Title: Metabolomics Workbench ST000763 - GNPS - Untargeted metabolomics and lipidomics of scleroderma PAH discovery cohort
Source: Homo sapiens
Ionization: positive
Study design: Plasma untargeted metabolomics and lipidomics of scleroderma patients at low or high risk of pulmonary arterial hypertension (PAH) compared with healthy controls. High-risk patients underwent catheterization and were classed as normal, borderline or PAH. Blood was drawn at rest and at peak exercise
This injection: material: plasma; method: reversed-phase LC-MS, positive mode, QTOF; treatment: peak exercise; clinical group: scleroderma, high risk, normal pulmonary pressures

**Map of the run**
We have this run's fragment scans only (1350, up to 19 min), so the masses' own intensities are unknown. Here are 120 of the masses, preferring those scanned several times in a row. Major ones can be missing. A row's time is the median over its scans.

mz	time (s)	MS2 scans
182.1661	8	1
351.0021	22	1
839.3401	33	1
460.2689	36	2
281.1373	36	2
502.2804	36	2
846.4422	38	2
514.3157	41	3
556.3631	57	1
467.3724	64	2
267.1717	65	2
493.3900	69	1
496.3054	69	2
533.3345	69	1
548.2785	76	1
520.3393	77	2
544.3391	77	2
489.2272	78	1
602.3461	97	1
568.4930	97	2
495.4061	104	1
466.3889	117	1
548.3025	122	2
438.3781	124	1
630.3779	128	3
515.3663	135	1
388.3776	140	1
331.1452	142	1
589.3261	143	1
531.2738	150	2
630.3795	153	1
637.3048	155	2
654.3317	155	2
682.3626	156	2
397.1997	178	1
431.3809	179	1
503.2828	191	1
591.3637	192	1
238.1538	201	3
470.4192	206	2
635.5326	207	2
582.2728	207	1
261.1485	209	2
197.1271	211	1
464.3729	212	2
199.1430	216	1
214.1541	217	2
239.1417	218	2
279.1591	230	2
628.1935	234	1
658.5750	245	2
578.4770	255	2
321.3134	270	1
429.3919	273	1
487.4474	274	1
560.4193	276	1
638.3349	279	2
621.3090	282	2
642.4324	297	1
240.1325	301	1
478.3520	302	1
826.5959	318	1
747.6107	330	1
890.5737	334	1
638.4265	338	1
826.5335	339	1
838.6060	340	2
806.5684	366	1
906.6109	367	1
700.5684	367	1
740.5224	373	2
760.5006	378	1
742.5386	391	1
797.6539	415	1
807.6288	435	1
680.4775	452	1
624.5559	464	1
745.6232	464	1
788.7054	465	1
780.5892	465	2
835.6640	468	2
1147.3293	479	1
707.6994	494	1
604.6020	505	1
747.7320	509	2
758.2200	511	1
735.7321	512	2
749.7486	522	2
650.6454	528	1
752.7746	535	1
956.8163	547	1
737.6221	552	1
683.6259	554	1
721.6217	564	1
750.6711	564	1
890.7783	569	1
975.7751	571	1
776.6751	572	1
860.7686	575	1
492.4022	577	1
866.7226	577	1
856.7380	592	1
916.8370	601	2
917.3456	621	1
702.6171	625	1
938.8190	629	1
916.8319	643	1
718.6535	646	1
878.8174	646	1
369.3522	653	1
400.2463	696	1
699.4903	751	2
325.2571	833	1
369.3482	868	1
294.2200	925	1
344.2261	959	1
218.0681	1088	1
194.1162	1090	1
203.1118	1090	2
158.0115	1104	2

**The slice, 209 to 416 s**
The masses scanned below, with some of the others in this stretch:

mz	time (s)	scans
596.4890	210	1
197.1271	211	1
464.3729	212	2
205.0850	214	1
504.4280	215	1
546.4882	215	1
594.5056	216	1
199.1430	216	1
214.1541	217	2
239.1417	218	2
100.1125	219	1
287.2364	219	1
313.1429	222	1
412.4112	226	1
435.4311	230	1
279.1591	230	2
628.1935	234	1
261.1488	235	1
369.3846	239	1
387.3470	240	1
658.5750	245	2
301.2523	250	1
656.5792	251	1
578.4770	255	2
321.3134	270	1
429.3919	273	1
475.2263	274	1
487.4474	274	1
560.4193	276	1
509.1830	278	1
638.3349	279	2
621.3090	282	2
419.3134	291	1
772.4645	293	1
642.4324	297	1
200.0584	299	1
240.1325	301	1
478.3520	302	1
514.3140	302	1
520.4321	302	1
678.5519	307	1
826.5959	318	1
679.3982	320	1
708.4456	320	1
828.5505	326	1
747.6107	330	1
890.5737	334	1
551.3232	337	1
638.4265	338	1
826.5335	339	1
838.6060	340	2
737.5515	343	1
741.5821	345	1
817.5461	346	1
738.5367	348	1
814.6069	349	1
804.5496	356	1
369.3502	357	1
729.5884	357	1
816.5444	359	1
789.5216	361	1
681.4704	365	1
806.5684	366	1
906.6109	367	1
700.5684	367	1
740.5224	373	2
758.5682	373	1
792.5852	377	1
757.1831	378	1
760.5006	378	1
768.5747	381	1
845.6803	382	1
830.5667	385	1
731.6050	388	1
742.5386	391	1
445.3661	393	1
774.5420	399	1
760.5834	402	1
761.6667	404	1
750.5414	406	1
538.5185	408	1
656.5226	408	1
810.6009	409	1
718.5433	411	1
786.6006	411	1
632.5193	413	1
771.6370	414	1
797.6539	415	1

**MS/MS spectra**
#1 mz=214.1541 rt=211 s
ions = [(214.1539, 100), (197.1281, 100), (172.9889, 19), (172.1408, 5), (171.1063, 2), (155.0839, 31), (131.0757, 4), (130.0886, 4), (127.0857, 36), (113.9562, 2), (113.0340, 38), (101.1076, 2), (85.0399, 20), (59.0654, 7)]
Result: Tentative composition C10H20N3O2+. Confidence 0.74.
Fragment ions:
85.0399: C3H5N2O+ (loss of C7H15NO)
113.0340: C4H5N2O2+ (loss of C6H15N)
127.0857: C6H11N2O+ (loss of C4H9NO)
197.1281: C10H17N2O2+ (loss of NH3)
214.1539: C10H20N3O2+ (precursor)

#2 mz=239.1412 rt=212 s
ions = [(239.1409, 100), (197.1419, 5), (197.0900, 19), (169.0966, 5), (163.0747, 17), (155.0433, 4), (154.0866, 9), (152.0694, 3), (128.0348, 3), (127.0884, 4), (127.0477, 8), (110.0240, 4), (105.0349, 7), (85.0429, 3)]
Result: By mass alone: 154.0866 C8H12NO2+, 128.0348 C5H6NO3+, 110.0240 C5H4NO2+. No confident formula. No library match.

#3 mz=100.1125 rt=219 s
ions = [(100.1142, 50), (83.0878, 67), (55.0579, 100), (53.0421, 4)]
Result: Ion formula C6H14N+; adduct and structure open.

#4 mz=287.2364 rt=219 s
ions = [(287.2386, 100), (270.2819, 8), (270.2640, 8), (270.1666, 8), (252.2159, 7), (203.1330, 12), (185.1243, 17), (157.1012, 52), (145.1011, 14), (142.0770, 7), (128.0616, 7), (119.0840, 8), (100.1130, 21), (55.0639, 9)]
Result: Likely formula C20H30O ([M+H]+, ion C20H31O+).

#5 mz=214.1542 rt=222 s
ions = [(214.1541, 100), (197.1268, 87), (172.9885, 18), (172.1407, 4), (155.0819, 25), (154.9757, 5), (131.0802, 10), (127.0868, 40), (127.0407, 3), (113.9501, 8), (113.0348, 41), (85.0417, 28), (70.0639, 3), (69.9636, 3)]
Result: Tentative composition C10H20N3O2+. A better scan would help confirm this.

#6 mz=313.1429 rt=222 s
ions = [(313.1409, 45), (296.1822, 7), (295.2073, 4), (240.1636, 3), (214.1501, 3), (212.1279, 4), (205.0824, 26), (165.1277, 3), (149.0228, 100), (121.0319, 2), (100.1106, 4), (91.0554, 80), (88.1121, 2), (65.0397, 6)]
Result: Ion formula C19H21O4+; adduct and structure open. A better scan would help confirm this.

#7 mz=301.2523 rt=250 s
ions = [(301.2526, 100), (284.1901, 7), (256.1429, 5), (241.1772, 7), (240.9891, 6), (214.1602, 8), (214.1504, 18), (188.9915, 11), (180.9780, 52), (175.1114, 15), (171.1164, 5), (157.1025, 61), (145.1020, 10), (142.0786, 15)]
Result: Tentative composition C21H33O+.

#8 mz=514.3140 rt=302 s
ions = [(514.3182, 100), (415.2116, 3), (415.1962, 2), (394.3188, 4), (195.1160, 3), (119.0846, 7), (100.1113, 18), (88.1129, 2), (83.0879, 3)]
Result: Tentative composition C30H44NO6+. Confidence 0.81.
Fragment ions:
88.1129: C5H14N+
100.1113: C6H14N+
119.0846: C9H11+
195.1160: C15H15+
415.1962: C23H29NO6+•
415.2116: C24H31O6+ (loss of C6H13N)
514.3182: C30H44NO6+ (precursor)

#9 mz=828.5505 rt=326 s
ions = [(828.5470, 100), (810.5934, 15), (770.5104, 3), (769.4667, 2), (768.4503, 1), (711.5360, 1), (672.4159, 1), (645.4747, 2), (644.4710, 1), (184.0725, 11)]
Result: phosphatidylcholine; PC 40:9; C48H78NO8P; [M+H]+. Sum composition; the individual chains are not resolved.
Fragment ions:
184.0725: C5H15NO4P+
770.5104: C45H73NO7P+ (loss of C3H6O)
828.5470: C48H79NO8P+ (precursor)

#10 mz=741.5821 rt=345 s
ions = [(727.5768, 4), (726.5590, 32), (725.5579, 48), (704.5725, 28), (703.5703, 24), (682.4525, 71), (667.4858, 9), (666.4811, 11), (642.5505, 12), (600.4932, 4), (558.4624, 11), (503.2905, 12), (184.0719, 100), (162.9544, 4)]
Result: Tentative composition C40H83N2NaO6P+. Confidence 0.59.
Fragment ions:
725.5579: C39H79N2NaO6P+ (loss of CH4)

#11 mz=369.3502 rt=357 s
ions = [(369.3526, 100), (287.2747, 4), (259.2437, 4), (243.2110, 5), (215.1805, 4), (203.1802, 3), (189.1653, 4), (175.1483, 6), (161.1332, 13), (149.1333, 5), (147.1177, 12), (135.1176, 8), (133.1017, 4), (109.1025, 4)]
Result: Tentatively Cholesterol, CC(C)CCCC(C)C1CCC2C3CC=C4CC(O)CCC4(C)C3CCC12C or a related isomer (C27H46O, [M+H-H2O]+). Confidence 0.61. Likely class: Steroids and steroid derivatives.
Fragment ions:
133.1017: C10H13+
135.1176: C10H15+
149.1333: C11H17+
161.1332: C12H17+
175.1483: C13H19+ (loss of C14H26)
203.1802: C15H23+ (loss of C12H22)
215.1805: C16H23+ (loss of C11H22)
243.2110: C18H27+ (loss of C9H18)
287.2747: C21H35+ (loss of C6H10)
369.3526: C27H45+ (precursor)
Ranked candidates for C27H46O [M+H-H2O]+:
Cholesterol, CC(C)CCCC(C)C1CCC2C3CC=C4CC(O)CCC4(C)C3CCC12C, p=0.31
something else, p=0.69

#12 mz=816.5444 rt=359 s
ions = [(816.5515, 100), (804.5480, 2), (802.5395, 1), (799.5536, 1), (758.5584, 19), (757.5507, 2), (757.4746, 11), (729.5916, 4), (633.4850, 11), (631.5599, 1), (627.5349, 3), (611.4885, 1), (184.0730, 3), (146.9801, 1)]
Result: Tentative composition C45H80NNaO8P+. Confidence 0.86. Likely class: Glycerophospholipids.
Fragment ions:
757.4746: C42H71NaO8P+ (loss of C3H9N)
757.5507: C44H79NaO6P+ (loss of CHNO2)
816.5515: C45H80NNaO8P+ (precursor)

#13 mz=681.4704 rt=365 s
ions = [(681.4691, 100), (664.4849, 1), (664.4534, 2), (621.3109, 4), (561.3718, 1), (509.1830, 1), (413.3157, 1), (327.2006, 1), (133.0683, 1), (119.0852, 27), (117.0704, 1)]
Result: By mass alone: 119.0852 C9H11+. Formula candidates: C35H70O10P+ 0.15. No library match.

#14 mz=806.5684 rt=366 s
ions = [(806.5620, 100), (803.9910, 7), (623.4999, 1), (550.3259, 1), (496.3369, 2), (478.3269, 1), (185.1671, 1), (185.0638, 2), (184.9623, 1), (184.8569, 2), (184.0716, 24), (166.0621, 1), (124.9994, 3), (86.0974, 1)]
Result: Lipid: PC 38:6 (C46H80NO8P, [M+H]+).
Fragment ions:
124.9994: C2H6O4P+
496.3369: C24H51NO7P+
806.5620: C46H81NO8P+ (precursor)

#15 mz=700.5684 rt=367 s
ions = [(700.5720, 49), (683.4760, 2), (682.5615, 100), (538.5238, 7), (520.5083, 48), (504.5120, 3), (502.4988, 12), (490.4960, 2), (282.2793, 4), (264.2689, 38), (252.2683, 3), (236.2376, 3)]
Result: hexosylceramide; HexCer 18:1;O2/16:0; C40H77NO8; [M+H]+.
Fragment ions:
264.2689: C18H34N+
282.2793: C18H36NO+
502.4988: C34H64NO+ (loss of C6H14O7)
520.5083: C34H66NO2+ (loss of C6H12O6)
682.5615: C40H76NO7+ (loss of H2O)
700.5720: C40H78NO8+ (precursor)

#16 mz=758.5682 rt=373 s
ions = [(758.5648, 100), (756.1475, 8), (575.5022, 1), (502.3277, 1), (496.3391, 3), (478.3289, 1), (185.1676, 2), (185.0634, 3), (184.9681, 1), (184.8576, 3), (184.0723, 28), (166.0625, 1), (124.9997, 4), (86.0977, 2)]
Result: Lipid: PC 34:2 (C42H80NO8P, [M+H]+). Only the total of carbons and double bonds is known.
Fragment ions:
124.9997: C2H6O4P+
184.0723: C5H15NO4P+
496.3391: C24H51NO7P+
502.3277: C26H49NO6P+
758.5648: C42H81NO8P+ (precursor)

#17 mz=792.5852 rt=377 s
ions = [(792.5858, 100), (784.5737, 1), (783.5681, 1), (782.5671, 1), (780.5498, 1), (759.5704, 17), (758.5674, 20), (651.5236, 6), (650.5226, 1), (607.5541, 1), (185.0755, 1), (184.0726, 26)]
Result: ether phosphatidylcholine; PC O-38:6; C46H82NO7P; [M+H]+. Sum composition; the individual chains are not resolved.
Fragment ions:
184.0726: C5H15NO4P+
792.5858: C46H83NO7P+ (precursor)

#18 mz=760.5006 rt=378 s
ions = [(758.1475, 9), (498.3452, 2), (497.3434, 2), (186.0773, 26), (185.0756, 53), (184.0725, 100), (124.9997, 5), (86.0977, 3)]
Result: Tentative composition C40H77KNNaO6P+. This ion alone may not settle the call. Confidence 0.66.

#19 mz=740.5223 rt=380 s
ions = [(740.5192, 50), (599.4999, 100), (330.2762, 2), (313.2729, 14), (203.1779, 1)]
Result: Ion formula C41H75NO8P+; adduct and structure open. Confidence 1.00. Likely class: Glycerophospholipids.
Fragment ions:
313.2729: C19H37O3+
599.4999: C39H67O4+ (loss of C2H8NO4P)
740.5192: C41H75NO8P+ (precursor)

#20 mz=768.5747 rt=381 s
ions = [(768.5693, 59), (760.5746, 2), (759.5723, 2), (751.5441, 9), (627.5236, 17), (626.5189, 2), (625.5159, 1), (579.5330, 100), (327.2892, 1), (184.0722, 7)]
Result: Level 3: PG 34:0 | C40H79O10P | [M+NH4]+.
Fragment ions:
579.5330: C37H71O4+
751.5441: C40H80O10P+ (loss of NH3)
768.5693: C40H83NO10P+ (precursor)

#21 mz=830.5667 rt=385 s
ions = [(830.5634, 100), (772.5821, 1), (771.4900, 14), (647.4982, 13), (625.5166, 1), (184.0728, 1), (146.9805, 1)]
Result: Likely formula C46H82NO8P ([M+Na]+, ion C46H82NNaO8P+). Confidence 0.74. Likely class: Glycerophospholipids.
Fragment ions:
771.4900: C43H73NaO8P+ (loss of C3H9N)
830.5634: C46H82NNaO8P+ (precursor)

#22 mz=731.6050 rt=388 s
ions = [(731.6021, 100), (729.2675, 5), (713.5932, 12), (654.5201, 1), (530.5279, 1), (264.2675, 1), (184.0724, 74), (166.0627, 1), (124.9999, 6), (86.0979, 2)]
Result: Fragments are those of a sphingomyelin. Mass fits SM 36:1;O2, C41H83N2O6P, as [M+H]+. Only the total of carbons and double bonds is known.
Fragment ions:
124.9999: C2H6O4P+
184.0724: C5H15NO4P+
713.5932: C41H82N2O5P+ (loss of H2O)
731.6021: C41H84N2O6P+ (precursor)

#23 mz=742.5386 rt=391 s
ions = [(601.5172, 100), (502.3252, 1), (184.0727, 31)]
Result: Ion formula C41H77NO8P+; adduct and structure open. Confidence 0.98. Likely class: Glycerophospholipids.
Fragment ions:
184.0727: C5H15NO4P+
601.5172: C39H69O4+ (loss of C2H8NO4P)

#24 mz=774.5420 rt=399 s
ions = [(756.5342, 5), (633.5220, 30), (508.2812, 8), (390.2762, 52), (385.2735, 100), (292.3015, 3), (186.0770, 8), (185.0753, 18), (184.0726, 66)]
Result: Ion formula C45H77NO7P+; adduct and structure open. Confidence 1.00. Likely class: Glycerophospholipids.
Fragment ions:
184.0726: C5H15NO4P+
385.2735: C25H37O3+
508.2812: C27H43NO6P+
756.5342: C45H75NO6P+ (loss of H2O)

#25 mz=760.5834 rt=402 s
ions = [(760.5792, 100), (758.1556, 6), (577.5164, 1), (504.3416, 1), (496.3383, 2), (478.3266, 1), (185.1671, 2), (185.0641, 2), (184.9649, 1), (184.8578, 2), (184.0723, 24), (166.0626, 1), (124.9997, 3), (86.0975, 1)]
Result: Lipid: PC 34:1 (C42H82NO8P, [M+H]+).
Fragment ions:
124.9997: C2H6O4P+
184.0723: C5H15NO4P+
496.3383: C24H51NO7P+
760.5792: C42H83NO8P+ (precursor)

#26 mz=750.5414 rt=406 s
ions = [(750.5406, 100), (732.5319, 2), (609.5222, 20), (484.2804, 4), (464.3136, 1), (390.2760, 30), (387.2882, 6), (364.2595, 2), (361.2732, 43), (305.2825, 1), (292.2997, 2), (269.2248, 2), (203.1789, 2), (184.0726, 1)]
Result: Likely formula C43H76NO7P ([M+H]+, ion C43H77NO7P+). Confidence 0.99. Likely class: Glycerophospholipids.
Fragment ions:
203.1789: C15H23+
292.2997: C20H38N+
361.2732: C23H37O3+
364.2595: C18H39NO4P+
387.2882: C25H39O3+
484.2804: C25H43NO6P+
609.5222: C41H69O3+ (loss of C2H8NO4P)
732.5319: C43H75NO6P+ (loss of H2O)
750.5406: C43H77NO7P+ (precursor)

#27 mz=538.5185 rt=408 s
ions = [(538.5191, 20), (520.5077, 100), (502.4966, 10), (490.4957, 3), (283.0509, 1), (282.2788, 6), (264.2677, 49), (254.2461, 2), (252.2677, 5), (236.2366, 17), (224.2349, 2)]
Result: Fragments are those of a ceramide. Mass fits Cer 34:1;O2, C34H67NO3, as [M+H]+. Only the total of carbons and double bonds is known.
Fragment ions:
236.2366: C16H30N+
252.2677: C17H34N+
264.2677: C18H34N+
282.2788: C18H36NO+
502.4966: C34H64NO+ (loss of 2 H2O)
520.5077: C34H66NO2+ (loss of H2O)
538.5191: C34H68NO3+ (precursor)

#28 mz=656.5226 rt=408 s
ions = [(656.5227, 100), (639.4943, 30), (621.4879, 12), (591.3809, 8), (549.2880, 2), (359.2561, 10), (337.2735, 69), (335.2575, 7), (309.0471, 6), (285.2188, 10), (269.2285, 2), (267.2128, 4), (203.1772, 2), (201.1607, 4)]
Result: The fragments point to diacylglycerol: DG 18:2_20:5, C41H66O5, [M+NH4]+. Double-bond positions are not determined.
Fragment ions:
335.2575: C21H35O3+
337.2735: C21H37O3+
359.2561: C23H35O3+
621.4879: C41H65O4+ (loss of H2O + NH3)
639.4943: C41H67O5+ (loss of NH3)
656.5227: C41H70NO5+ (precursor)

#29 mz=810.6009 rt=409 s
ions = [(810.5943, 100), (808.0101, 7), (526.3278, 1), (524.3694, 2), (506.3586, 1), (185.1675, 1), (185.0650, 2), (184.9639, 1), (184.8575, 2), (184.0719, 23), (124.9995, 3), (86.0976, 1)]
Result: PC 38:4, C46H84NO8P, [M+H]+; phosphatidylcholine by its class-specific fragments.
Fragment ions:
124.9995: C2H6O4P+
184.0719: C5H15NO4P+
524.3694: C26H55NO7P+
810.5943: C46H85NO8P+ (precursor)

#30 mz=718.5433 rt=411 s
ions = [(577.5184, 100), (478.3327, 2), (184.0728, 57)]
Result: Ion formula C39H77NO8P+; adduct and structure open. Confidence 0.99. Likely class: Glycerophospholipids.
Fragment ions:
184.0728: C5H15NO4P+
577.5184: C37H69O4+ (loss of C2H8NO4P)

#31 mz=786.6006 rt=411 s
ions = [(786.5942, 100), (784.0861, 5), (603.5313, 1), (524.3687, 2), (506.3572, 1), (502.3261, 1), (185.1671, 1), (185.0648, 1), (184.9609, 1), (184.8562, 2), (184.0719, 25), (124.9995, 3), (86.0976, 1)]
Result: Level 3: PC 36:2 | C44H84NO8P | [M+H]+. Only the total of carbons and double bonds is known.
Fragment ions:
124.9995: C2H6O4P+
184.0719: C5H15NO4P+
524.3687: C26H55NO7P+
786.5942: C44H85NO8P+ (precursor)

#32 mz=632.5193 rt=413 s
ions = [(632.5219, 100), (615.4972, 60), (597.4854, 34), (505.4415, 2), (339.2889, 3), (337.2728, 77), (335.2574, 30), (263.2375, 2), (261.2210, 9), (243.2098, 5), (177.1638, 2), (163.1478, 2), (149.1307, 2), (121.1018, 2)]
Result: Likely formula C39H66O5 ([M+NH4]+, ion C39H70NO5+). Confidence 0.99. Likely class: Glycerolipids.
Fragment ions:
243.2098: C18H27+
261.2210: C18H29O+
335.2574: C21H35O3+
337.2728: C21H37O3+
597.4854: C39H65O4+ (loss of H2O + NH3)
615.4972: C39H67O5+ (loss of NH3)
632.5219: C39H70NO5+ (precursor)

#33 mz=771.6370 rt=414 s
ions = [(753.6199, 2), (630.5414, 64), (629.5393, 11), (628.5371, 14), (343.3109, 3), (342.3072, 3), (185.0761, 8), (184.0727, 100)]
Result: sphingomyelin; SM 39:2;O2; C44H87N2O6P; [M+H]+. Sum composition; the individual chains are not resolved.
Fragment ions:
184.0727: C5H15NO4P+

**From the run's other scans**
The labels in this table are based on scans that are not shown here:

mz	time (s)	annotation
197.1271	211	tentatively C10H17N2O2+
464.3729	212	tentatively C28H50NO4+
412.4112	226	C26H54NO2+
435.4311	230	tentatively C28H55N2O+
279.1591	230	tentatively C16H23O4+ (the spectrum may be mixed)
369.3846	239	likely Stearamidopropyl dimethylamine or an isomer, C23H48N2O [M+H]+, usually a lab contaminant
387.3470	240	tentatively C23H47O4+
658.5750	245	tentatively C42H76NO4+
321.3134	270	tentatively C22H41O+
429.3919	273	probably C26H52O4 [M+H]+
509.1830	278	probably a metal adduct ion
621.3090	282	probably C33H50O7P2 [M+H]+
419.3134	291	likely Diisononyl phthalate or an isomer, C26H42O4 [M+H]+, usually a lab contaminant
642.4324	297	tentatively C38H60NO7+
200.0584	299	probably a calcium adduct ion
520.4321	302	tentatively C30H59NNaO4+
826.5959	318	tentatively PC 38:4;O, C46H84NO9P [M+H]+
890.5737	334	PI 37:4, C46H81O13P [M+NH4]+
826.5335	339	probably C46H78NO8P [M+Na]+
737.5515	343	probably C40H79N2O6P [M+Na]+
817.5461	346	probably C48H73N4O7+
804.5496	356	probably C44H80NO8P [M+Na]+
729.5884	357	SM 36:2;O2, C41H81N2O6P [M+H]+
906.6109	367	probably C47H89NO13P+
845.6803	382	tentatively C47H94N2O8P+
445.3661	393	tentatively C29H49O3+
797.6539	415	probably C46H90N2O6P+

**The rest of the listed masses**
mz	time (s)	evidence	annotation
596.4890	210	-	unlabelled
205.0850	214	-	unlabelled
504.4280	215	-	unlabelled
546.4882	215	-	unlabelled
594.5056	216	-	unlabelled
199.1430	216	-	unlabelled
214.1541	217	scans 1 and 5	tentatively C10H20N3O2+
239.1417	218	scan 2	unlabelled
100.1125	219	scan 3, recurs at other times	probably C6H14N+ (perhaps background, or a peak's tail)
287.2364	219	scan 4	probably C20H30O [M+H]+
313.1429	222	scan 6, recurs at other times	probably C19H21O4+ (perhaps background, or a peak's tail)
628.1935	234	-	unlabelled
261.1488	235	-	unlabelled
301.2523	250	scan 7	tentatively C21H33O+
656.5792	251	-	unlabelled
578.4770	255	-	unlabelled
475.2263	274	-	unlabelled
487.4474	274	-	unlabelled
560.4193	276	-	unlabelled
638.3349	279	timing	probably [M+NH4]+ of the molecule that gives 621.3090 (C33H50O7P2)
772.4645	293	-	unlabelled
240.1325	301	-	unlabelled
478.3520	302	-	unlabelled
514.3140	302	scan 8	tentatively C30H44NO6+
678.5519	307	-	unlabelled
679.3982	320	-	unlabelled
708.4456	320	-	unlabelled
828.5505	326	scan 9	PC 40:9, C48H78NO8P [M+H]+
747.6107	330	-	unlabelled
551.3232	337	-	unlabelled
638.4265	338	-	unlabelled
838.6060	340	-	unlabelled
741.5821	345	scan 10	tentatively C40H83N2NaO6P+
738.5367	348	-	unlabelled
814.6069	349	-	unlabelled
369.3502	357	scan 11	tentatively Cholesterol or an isomer, C27H46O [M+H-H2O]+
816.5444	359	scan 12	tentatively C45H80NNaO8P+
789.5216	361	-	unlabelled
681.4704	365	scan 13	unlabelled
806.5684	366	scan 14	PC 38:6, C46H80NO8P [M+H]+
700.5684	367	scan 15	HexCer 18:1;O2/16:0, C40H77NO8 [M+H]+
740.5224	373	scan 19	C41H75NO8P+
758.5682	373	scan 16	PC 34:2, C42H80NO8P [M+H]+
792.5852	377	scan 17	PC O-38:6, C46H82NO7P [M+H]+
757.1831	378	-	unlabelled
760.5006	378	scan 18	tentatively C40H77KNNaO6P+
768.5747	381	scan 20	PG 34:0 or its isomer BMP, C40H79O10P [M+NH4]+
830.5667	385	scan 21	probably C46H82NO8P [M+Na]+
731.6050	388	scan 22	SM 36:1;O2, C41H83N2O6P [M+H]+
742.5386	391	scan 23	C41H77NO8P+
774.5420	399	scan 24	C45H77NO7P+
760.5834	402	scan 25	PC 34:1, C42H82NO8P [M+H]+
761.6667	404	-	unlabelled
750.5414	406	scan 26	probably C43H76NO7P [M+H]+
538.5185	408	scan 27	Cer 34:1;O2, C34H67NO3 [M+H]+
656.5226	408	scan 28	DG 18:2_20:5, C41H66O5 [M+NH4]+
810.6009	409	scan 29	PC 38:4, C46H84NO8P [M+H]+
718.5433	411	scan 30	C39H77NO8P+
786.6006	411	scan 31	PC 36:2, C44H84NO8P [M+H]+
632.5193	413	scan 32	probably C39H66O5 [M+NH4]+
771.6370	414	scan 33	SM 39:2;O2, C44H87N2O6P [M+H]+

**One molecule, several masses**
- At 282 s, 2 masses probably come from one molecule, C33H50O7P2: 621.3090 [M+H]+ and 638.3349 [M+NH4]+.